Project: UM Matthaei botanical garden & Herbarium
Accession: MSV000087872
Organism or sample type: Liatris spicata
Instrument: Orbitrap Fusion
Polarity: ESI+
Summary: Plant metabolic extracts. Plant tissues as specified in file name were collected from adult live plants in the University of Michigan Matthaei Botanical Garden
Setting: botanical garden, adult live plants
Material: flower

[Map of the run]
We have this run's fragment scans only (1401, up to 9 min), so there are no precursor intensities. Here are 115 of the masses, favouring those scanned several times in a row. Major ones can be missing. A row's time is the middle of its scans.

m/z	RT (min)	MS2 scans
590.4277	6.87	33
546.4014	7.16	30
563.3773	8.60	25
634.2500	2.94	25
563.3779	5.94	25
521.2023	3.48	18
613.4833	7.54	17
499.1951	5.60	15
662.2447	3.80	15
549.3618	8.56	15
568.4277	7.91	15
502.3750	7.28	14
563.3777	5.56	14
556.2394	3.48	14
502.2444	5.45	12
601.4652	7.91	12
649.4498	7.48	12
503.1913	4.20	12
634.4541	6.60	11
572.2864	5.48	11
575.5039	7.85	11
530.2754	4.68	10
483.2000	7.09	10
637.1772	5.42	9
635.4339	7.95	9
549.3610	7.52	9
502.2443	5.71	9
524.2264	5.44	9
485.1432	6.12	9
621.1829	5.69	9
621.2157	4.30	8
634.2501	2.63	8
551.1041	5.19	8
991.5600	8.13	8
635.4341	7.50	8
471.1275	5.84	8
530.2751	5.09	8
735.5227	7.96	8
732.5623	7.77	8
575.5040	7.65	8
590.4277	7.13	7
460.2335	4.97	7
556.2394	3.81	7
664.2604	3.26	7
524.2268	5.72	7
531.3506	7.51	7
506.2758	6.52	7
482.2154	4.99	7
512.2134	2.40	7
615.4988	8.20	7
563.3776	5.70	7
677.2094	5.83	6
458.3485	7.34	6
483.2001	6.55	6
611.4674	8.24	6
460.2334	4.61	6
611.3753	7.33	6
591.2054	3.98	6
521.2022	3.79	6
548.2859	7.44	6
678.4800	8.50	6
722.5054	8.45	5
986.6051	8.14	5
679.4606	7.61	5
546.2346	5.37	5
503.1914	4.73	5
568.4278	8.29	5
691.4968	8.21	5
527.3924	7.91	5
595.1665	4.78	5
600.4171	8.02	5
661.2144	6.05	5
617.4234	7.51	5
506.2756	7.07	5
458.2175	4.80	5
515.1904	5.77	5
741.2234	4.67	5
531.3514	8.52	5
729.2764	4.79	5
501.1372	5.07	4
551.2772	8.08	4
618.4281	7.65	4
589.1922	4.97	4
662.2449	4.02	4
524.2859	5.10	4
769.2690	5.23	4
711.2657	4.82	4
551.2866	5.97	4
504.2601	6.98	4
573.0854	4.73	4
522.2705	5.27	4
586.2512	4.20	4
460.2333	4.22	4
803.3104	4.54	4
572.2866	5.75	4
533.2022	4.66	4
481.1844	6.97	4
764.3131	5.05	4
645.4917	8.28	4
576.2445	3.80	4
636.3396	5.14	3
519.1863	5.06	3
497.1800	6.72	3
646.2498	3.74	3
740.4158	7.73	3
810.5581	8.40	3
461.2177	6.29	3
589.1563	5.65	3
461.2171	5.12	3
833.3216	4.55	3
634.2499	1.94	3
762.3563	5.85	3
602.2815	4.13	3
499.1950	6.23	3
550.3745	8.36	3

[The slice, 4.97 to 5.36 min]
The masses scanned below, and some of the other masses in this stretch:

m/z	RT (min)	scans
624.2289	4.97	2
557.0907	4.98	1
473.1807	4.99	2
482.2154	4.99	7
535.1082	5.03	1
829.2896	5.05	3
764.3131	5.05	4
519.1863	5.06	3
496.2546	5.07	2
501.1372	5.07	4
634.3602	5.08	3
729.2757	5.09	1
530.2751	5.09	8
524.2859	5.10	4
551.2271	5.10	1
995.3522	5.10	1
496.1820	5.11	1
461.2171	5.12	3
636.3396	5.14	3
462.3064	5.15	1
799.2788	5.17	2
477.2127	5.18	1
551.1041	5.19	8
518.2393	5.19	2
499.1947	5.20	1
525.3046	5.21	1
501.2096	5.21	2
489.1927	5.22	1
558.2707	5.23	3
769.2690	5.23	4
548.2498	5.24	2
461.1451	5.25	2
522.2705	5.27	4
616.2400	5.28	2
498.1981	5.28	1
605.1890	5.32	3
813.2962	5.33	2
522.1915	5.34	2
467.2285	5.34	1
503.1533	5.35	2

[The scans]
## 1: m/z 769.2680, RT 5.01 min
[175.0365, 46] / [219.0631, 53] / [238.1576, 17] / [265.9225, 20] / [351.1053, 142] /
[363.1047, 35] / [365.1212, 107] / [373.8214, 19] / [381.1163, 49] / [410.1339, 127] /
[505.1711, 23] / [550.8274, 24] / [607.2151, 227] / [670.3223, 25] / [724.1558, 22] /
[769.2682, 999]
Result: C37H46NaO16+; most likely C37H46O16 as [M+Na]+. No structure assigned.
Ranked candidates for C37H46O16 [M+Na]+:
  COc1cc(C2OCC3C(c4cc(OC)c(OC(CO)C(O)c5ccc(OC6OC(CO)C(O)C(O)C6O)c(OC)c5)c(OC)c4)OCC23)ccc1O (in silico), p=0.14
  COc1cc(C2OC(c3cc(OC)c(OC(CO)C(O)c4ccc(OC5OC(CO)C(O)C(O)C5O)c(OC)c4)c(OC)c3)C3COCC23)ccc1O, p=0.04
  something else, p=0.82
Peak assignments:
  769.2682 precursor
  607.2151 C31H36NaO11+
  410.1339 C21H23NaO7+•
  381.1163 C16H22NaO9+
  365.1212 C16H22NaO8+
  363.1047 C16H20NaO8+
  351.1053 C15H20NaO8+
  219.0631 C10H12NaO4+
  175.0365 C8H8NaO3+

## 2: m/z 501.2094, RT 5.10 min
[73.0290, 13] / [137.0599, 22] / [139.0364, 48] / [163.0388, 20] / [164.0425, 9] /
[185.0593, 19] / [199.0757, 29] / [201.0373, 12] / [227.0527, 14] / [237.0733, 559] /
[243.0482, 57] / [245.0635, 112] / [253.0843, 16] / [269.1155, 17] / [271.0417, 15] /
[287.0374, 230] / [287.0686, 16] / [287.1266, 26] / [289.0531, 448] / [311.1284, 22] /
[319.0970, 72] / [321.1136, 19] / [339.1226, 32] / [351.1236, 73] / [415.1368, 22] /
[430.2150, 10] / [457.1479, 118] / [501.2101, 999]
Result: Tentative composition C25H34NaO9+.
Peak assignments:
  501.2101 precursor
  457.1479 C22H26NaO9+ loss of C3H8
  289.0531 C9H14NaO9+
  287.0374 C9H12NaO9+
  245.0635 C8H14NaO7+
  243.0482 C8H12NaO7+
  237.0733 C10H14NaO5+
  199.0757 C13H11O2+
  139.0364 C5H8NaO3+

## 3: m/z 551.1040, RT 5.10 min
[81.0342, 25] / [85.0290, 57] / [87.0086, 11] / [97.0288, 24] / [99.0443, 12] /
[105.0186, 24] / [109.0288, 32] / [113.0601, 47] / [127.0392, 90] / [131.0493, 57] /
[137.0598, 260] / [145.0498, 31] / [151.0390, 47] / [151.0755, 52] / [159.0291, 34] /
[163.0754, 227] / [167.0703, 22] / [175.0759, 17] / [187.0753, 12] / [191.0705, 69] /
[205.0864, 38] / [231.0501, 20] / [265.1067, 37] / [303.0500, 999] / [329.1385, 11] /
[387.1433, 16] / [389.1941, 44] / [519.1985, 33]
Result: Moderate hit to Quercetin 3-O-malonylglucoside, c1cc(O)c(O)cc1-c1oc2cc(O)cc(O)c2c(=O)c1OC1OC(COC(=O)CC(=O)O)C(O)C(O)C1O; C24H22O15 as [M+H]+. The formula is firmer than the structure. Belongs to Phenylpropanoids and polyketides / Flavonoids.
Peak assignments:
  303.0500 C15H11O7+
  231.0501 C9H11O7+
  159.0291 C6H7O5+
  145.0498 C6H9O4+
  127.0392 C6H7O3+
  109.0288 C6H5O2+
  105.0186 C3H5O4+
  99.0443 C5H7O2+
  97.0288 C5H5O2+
  85.0290 C4H5O2+

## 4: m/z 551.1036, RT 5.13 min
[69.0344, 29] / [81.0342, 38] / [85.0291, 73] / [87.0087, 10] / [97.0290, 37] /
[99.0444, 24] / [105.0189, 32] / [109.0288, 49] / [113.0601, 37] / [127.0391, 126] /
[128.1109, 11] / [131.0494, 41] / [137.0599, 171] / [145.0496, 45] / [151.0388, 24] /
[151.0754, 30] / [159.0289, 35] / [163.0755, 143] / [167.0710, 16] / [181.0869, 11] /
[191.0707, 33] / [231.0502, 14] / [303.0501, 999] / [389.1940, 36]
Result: Level 3: C24H22O15 | [M+H]+ | Quercetin 3-O-malonylglucoside or isomer | O=C(O)CC(=O)OCC1OC(Oc2c(-c3ccc(O)c(O)c3)oc3cc(O)cc(O)c3c2=O)C(O)C(O)C1O. Belongs to Phenylpropanoids and polyketides > Flavonoids.
Peak assignments:
  303.0501 C15H11O7+
  231.0502 C9H11O7+
  159.0289 C6H7O5+
  145.0496 C6H9O4+
  127.0391 C6H7O3+
  109.0288 C6H5O2+
  105.0189 C3H5O4+
  99.0444 C5H7O2+
  97.0290 C5H5O2+
  87.0087 C3H3O3+
  85.0291 C4H5O2+
  81.0342 C5H5O+
  69.0344 C4H5O+

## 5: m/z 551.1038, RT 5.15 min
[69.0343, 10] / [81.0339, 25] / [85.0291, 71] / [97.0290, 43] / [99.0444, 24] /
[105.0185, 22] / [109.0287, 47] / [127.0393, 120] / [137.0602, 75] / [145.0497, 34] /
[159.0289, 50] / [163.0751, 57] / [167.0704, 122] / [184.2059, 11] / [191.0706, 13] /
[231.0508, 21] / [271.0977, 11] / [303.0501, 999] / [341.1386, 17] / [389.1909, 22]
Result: Quercetin 3-O-malonylglucoside, C24H22O15, [M+H]+, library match (level 2). SMILES O=C(O)CC(=O)OCC1OC(Oc2c(-c3ccc(O)c(O)c3)oc3cc(O)cc(O)c3c2=O)C(O)C(O)C1O Regioisomers cannot be ruled out by MS2. Belongs to Flavonoids.
Peak assignments:
  303.0501 C15H11O7+
  231.0508 C9H11O7+
  159.0289 C6H7O5+
  145.0497 C6H9O4+
  127.0393 C6H7O3+
  109.0287 C6H5O2+
  105.0185 C3H5O4+
  99.0444 C5H7O2+
  97.0290 C5H5O2+
  85.0291 C4H5O2+
  81.0339 C5H5O+
  69.0343 C4H5O+

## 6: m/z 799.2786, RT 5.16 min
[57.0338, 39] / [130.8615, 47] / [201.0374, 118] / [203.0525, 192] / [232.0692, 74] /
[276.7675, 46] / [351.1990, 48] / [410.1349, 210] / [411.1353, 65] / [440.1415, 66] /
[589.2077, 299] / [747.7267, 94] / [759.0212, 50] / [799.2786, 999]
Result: C38H48NaO17+; most likely C38H48O17 as [M+Na]+. No structure assigned. Likely class: Lignan glycosides.
Peak assignments:
  799.2786 precursor
  589.2077 C31H34NaO10+
  203.0525 C6H12NaO6+
  201.0374 C6H10NaO6+
  57.0338 C3H5O+

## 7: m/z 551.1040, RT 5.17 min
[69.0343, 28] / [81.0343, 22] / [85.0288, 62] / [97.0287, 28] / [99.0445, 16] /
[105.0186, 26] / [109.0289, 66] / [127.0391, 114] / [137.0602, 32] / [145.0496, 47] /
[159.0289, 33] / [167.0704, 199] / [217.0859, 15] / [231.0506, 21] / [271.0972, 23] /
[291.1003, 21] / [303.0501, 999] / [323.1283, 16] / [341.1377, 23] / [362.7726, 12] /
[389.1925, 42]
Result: Quercetin 3-O-malonylglucoside, C24H22O15, [M+H]+, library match (level 2). SMILES O=C(O)CC(=O)OCC1OC(Oc2c(-c3ccc(O)c(O)c3)oc3cc(O)cc(O)c3c2=O)C(O)C(O)C1O A positional isomer or stereoisomer could give the same spectrum. Compound class: Phenylpropanoids and polyketides / Flavonoids.
Peak assignments:
  303.0501 C15H11O7+
  231.0506 C9H11O7+
  159.0289 C6H7O5+
  145.0496 C6H9O4+
  127.0391 C6H7O3+
  109.0289 C6H5O2+
  105.0186 C3H5O4+
  99.0445 C5H7O2+
  97.0287 C5H5O2+
  85.0288 C4H5O2+
  81.0343 C5H5O+
  69.0343 C4H5O+

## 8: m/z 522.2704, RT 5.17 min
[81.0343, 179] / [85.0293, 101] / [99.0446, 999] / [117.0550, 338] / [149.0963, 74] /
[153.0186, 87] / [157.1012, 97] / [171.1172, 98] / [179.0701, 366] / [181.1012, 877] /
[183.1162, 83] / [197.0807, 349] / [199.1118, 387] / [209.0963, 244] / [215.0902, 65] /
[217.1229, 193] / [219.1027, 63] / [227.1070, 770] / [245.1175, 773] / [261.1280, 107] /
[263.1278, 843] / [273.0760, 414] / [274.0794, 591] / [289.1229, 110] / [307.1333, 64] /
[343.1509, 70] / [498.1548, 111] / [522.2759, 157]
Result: C27H40NO9+; most likely C27H36O9 as [M+NH4]+. No structure assigned. Likely class: Prenol lipids.
Peak assignments:
  522.2759 precursor
  273.0760 C15H13O5+
  263.1278 C15H19O4+
  261.1280 C19H17O+
  245.1175 C15H17O3+
  227.1070 C15H15O2+
  219.1027 C13H15O3+
  217.1229 C14H17O2+
  209.0963 C15H13O+
  199.1118 C14H15O+
  197.0807 C10H13O4+
  183.1162 C14H15+
  181.1012 C14H13+
  179.0701 C10H11O3+
  171.1172 C13H15+
  157.1012 C12H13+
  153.0186 C7H5O4+
  149.0963 C10H13O+
  117.0550 C5H9O3+
  99.0446 C5H7O2+
  85.0293 C4H5O2+
  81.0343 C5H5O+

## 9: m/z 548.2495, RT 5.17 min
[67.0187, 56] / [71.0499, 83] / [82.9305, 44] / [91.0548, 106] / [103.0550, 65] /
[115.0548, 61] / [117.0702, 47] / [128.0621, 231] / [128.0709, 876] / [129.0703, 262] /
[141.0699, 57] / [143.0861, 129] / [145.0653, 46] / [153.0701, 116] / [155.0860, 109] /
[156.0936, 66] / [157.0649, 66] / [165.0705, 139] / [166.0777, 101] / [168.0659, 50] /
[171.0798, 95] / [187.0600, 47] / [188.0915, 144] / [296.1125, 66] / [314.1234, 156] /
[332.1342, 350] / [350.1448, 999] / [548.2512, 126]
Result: Ranked ion formulas (unconfirmed): C28H38NO10+, score 0.71. If C28H38NO10+: fragments: 350.1448 C14H24NO9+, 332.1342 C14H22NO8+, 314.1234 C14H20NO7+, 296.1125 C14H18NO6+, 188.0915 C8H14NO4+, 187.0600 C8H11O5+, 171.0798 C12H11O+, 168.0659 C8H10NO3+, 165.0705 C13H9+, 157.0649 C11H9O+, 155.0860 C12H11+, 153.0701 C12H9+, 145.0653 C10H9O+, 143.0861 C11H11+, 141.0699 C11H9+, 129.0703 C10H9+, 117.0702 C9H9+, 115.0548 C9H7+, 103.0550 C8H7+, 91.0548 C7H7+, 71.0499 C4H7O+, 67.0187 C4H3O+. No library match.

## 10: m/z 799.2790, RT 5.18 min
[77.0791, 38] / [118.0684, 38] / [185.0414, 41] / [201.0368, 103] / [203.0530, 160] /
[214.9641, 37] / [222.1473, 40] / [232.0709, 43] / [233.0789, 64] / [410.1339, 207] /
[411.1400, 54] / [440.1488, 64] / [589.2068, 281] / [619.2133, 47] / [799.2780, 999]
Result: C38H48NaO17+; most likely C38H48O17 as [M+Na]+. No structure assigned.
Peak assignments:
  799.2780 precursor
  619.2133 C32H36NaO11+
  589.2068 C31H34NaO10+
  410.1339 C21H23NaO7+•
  233.0789 C11H14NaO4+
  232.0709 C11H13NaO4+•
  203.0530 C6H12NaO6+
  201.0368 C6H10NaO6+
  185.0414 C6H10NaO5+

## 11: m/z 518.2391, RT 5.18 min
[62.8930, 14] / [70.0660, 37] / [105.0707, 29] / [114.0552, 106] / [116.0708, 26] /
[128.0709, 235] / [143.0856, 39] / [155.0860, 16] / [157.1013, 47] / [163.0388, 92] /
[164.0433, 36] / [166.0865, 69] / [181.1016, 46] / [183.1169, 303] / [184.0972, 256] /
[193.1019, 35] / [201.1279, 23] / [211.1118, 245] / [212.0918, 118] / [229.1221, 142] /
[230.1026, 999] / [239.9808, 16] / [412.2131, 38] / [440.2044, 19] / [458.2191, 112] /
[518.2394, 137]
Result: Composition C27H36NO9+; not identified further. Likely class: Prenol lipids.
Peak assignments:
  518.2394 precursor
  458.2191 C25H32NO7+ loss of C2H4O2
  230.1026 C10H16NO5+
  229.1221 C15H17O2+
  212.0918 C10H14NO4+
  211.1118 C15H15O+
  184.0972 C9H14NO3+
  183.1169 C14H15+
  181.1016 C14H13+
  166.0865 C9H12NO2+
  163.0388 C9H7O3+
  157.1013 C12H13+
  128.0709 C6H10NO2+
  114.0552 C5H8NO2+

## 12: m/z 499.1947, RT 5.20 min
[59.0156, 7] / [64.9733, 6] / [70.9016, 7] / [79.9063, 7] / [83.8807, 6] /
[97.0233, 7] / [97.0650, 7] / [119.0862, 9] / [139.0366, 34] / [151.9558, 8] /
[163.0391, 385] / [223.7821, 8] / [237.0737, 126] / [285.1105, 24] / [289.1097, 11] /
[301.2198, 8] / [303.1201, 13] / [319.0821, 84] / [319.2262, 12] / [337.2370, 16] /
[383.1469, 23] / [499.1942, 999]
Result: C25H32NaO9+; most likely C25H32O9 as [M+Na]+. No structure assigned. Likely class: Prenol lipids.
Peak assignments:
  499.1942 precursor
  383.1469 C20H24NaO6+
  319.0821 C16H15O7+
  285.1105 C15H18NaO4+
  237.0737 C10H14NaO5+
  163.0391 C9H7O3+
  139.0366 C5H8NaO3+

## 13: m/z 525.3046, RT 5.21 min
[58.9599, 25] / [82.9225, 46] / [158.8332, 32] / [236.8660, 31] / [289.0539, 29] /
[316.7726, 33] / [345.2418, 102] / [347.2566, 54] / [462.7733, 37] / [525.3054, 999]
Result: Tentative composition C26H46NaO9+. This scan alone may not settle the call.

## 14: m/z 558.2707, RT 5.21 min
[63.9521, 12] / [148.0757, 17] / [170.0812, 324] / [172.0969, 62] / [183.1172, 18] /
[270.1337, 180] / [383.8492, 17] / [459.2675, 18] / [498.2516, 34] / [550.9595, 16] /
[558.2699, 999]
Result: Neutral losses: C2H4O2 to 498.2516. Ranked ion formulas (unconfirmed): C30H40NO9+, score 0.60. If C30H40NO9+: assigned ions: 498.2516 C28H36NO7+, 270.1337 C13H20NO5+, 183.1172 C14H15+, 172.0969 C8H14NO3+, 170.0812 C8H12NO3+. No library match.

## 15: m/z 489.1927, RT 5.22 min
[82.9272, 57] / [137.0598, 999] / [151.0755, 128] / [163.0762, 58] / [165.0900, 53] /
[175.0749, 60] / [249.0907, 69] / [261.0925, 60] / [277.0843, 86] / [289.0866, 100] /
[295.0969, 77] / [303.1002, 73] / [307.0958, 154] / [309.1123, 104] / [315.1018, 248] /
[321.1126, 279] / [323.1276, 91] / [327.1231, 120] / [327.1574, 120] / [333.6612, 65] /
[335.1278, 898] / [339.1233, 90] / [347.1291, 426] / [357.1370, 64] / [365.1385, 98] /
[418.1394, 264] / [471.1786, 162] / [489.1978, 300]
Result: Tentative composition C29H29O7+.
Peak assignments:
  471.1786 C29H27O6+ loss of H2O
  418.1394 C25H22O6+•
  365.1385 C22H21O5+
  347.1291 C22H19O4+
  339.1233 C20H19O5+
  335.1278 C21H19O4+
  327.1231 C19H19O5+
  323.1276 C20H19O4+
  321.1126 C20H17O4+
  315.1018 C21H15O3+
  309.1123 C19H17O4+
  307.0958 C19H15O4+
  295.0969 C18H15O4+
  289.0866 C19H13O3+
  261.0925 C18H13O2+
  249.0907 C17H13O2+
  175.0749 C11H11O2+
  163.0762 C10H11O2+
  151.0755 C9H11O2+
  137.0598 C8H9O2+

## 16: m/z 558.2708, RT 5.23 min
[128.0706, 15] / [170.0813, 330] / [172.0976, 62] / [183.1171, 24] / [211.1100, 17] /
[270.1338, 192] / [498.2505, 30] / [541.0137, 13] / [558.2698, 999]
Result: Ranked ion formulas (unconfirmed): C30H40NO9+, score 0.59. If C30H40NO9+: fragments: 498.2505 C28H36NO7+, 270.1338 C13H20NO5+, 183.1171 C14H15+, 172.0976 C8H14NO3+, 170.0813 C8H12NO3+. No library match.

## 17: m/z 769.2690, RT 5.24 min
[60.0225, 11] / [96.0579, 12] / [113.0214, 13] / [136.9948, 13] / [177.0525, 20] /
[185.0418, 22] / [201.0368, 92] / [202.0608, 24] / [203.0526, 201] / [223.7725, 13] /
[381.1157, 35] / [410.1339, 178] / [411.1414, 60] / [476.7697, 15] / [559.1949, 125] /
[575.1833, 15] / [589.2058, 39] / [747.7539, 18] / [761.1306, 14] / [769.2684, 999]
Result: C37H46NaO16+; most likely C37H46O16 as [M+Na]+. No structure assigned. Likely class: Lignan glycosides.
Peak assignments:
  769.2684 precursor
  589.2058 C31H34NaO10+
  559.1949 C30H32NaO9+
  411.1414 C21H24NaO7+
  410.1339 C21H23NaO7+•
  381.1157 C16H22NaO9+
  203.0526 C6H12NaO6+
  202.0608 C10H11NaO3+•
  201.0368 C6H10NaO6+
  185.0418 C6H10NaO5+
  177.0525 C8H10NaO3+
  113.0214 C3H6NaO3+

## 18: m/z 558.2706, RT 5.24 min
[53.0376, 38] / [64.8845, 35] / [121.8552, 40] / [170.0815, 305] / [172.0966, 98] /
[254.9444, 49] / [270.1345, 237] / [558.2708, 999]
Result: By mass alone: 170.0815 C8H12NO3+. Ranked ion formulas (unconfirmed): C30H40NO9+, score 0.38. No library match.

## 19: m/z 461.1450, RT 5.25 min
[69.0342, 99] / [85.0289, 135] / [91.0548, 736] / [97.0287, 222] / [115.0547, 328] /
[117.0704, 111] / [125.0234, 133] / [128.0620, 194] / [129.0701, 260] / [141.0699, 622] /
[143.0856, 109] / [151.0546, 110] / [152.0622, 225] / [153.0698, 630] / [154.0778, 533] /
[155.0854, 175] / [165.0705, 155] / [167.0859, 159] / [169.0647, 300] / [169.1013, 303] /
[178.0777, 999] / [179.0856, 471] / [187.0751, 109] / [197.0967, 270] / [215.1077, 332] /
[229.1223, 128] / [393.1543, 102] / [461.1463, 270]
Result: Ion C23H25O10+; neutral C23H24O10, RDBE 12; structure open.
Peak assignments:
  461.1463 precursor
  229.1223 C15H17O2+
  215.1077 C14H15O2+
  197.0967 C14H13O+
  187.0751 C12H11O2+
  179.0856 C14H11+
  178.0777 C14H10+•
  169.1013 C13H13+
  169.0647 C12H9O+
  167.0859 C13H11+
  165.0705 C13H9+
  155.0854 C12H11+
  154.0778 C12H10+•
  153.0698 C12H9+
  152.0622 C12H8+•
  151.0546 C12H7+
  143.0856 C11H11+
  141.0699 C11H9+
  129.0701 C10H9+
  128.0620 C10H8+•
  125.0234 C6H5O3+
  117.0704 C9H9+
  115.0547 C9H7+
  97.0287 C5H5O2+
  91.0548 C7H7+
  85.0289 C4H5O2+
  69.0342 C4H5O+

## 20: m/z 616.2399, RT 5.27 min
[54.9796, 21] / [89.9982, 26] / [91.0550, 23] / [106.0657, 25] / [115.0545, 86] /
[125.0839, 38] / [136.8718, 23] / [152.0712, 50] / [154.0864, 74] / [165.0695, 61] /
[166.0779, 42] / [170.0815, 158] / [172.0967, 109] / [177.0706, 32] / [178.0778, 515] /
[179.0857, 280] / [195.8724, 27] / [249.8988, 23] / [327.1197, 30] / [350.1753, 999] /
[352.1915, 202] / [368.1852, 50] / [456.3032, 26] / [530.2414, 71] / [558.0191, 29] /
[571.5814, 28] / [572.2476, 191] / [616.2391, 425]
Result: By mass alone: 170.0815 C8H12NO3+, 154.0864 C8H12NO2+, 152.0712 C8H10NO2+, 115.0545 C9H7+. Ranked ion formulas (unconfirmed): C31H38NO12+, score 0.44. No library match.

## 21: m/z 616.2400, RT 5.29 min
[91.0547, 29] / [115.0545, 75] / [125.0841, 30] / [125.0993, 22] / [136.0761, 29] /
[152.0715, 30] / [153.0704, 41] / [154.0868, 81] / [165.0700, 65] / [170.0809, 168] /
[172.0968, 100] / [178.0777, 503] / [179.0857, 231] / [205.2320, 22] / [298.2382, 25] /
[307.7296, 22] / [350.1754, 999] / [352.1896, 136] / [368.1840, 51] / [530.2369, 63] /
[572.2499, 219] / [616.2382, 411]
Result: Neutral losses: CO2 to 572.2499. By mass alone: 154.0868 C8H12NO2+, 115.0545 C9H7+. Ranked ion formulas (unconfirmed): C31H38NO12+, score 0.37. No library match.

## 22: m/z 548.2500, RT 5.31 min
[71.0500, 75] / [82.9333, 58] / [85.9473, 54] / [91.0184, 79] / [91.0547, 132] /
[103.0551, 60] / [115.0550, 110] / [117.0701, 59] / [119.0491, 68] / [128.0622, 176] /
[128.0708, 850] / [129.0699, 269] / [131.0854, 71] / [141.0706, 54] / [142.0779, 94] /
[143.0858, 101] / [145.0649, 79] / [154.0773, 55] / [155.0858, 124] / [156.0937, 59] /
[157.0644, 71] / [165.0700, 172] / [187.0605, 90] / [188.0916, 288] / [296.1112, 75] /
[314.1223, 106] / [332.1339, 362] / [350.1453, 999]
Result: Tentative composition C26H39NNaO10+. Another ion of the same compound would help confirm this.
Peak assignments:
  350.1453 C14H24NO9+
  332.1339 C14H22NO8+
  296.1112 C12H19NNaO6+
  188.0916 C8H14NO4+
  187.0605 C8H11O5+
  165.0700 C13H9+
  157.0644 C11H9O+
  155.0858 C12H11+
  145.0649 C10H9O+
  143.0858 C11H11+
  141.0706 C11H9+
  131.0854 C10H11+
  129.0699 C10H9+
  128.0708 C6H10NO2+
  128.0622 C10H8+•
  119.0491 C8H7O+
  117.0701 C9H9+
  115.0550 C9H7+
  103.0551 C8H7+
  91.0547 C7H7+
  71.0500 C4H7O+

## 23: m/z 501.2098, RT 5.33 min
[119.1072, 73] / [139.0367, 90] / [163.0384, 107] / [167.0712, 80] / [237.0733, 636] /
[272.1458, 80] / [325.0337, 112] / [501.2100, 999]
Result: Tentative composition C25H34NaO9+.
Peak assignments:
  501.2100 precursor
  237.0733 C10H14NaO5+
  167.0712 C9H11O3+
  163.0384 C9H7O3+
  139.0367 C5H8NaO3+
  119.1072 C6H15O2+

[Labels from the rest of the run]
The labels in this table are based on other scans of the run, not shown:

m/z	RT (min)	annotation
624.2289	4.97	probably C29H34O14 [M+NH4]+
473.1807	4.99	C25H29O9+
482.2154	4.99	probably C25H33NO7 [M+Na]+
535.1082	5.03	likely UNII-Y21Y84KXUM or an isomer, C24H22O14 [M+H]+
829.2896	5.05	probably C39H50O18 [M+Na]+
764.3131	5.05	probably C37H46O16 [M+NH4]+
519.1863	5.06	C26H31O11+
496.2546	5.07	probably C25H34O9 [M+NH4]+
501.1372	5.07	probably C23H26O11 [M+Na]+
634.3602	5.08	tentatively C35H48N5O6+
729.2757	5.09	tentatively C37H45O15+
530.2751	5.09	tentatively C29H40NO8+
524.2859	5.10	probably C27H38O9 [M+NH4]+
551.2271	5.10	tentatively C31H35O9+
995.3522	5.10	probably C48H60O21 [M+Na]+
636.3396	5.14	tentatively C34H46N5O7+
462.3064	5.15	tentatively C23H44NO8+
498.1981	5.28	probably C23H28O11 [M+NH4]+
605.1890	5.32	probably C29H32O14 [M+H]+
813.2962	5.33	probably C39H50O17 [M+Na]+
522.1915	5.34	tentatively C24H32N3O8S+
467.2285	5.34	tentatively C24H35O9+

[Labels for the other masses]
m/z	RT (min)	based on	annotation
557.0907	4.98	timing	probably [M+Na]+ of the molecule that gives 535.1082 (likely UNII-Y21Y84KXUM or an isomer)
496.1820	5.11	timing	probably [M+NH4]+ of the molecule that gives 501.1372 (C23H26O11)
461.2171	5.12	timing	probably [M+H-H2O]+ of the molecule that gives 496.2546 (C25H34O9)
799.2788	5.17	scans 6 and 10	probably C38H48O17 [M+Na]+
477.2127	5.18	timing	probably [M+H]+ of the molecule that gives 499.1947 (C25H32O9)
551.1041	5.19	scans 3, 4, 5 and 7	putatively Quercetin 3-O-malonylglucoside or an isomer, C24H22O15 [M+H]+
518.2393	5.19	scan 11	C27H36NO9+
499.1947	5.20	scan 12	probably C25H32O9 [M+Na]+
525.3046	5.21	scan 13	tentatively C26H46NaO9+
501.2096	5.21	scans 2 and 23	tentatively C25H34NaO9+
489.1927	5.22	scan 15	tentatively C29H29O7+
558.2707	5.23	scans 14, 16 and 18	unknown
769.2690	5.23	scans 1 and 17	probably C37H46O16 [M+Na]+
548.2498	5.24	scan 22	tentatively C26H39NNaO10+
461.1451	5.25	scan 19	C23H25O10+
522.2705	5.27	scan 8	probably C27H36O9 [M+NH4]+
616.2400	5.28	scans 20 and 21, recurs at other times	unknown (perhaps background, or a peak's tail)
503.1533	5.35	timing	probably [M+Na]+ of the molecule that gives 498.1981 (C23H28O11)

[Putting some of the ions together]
- At 5.03 min, 2 masses probably come from one molecule, likely UNII-Y21Y84KXUM or an isomer (C24H22O14): 535.1082 [M+H]+ and 557.0907 [M+Na]+.
- At 5.07 min, 2 masses probably come from one molecule, C25H34O9: 496.2546 [M+NH4]+ and 461.2171 [M+H-H2O]+.
- At 5.07 min, 2 masses probably come from one molecule, C23H26O11: 501.1372 [M+Na]+ and 496.1820 [M+NH4]+.
- At 5.20 min, 2 masses probably come from one molecule, C25H32O9: 499.1947 [M+Na]+ and 477.2127 [M+H]+.
- At 5.28 min, 2 masses probably come from one molecule, C23H28O11: 498.1981 [M+NH4]+ and 503.1533 [M+Na]+.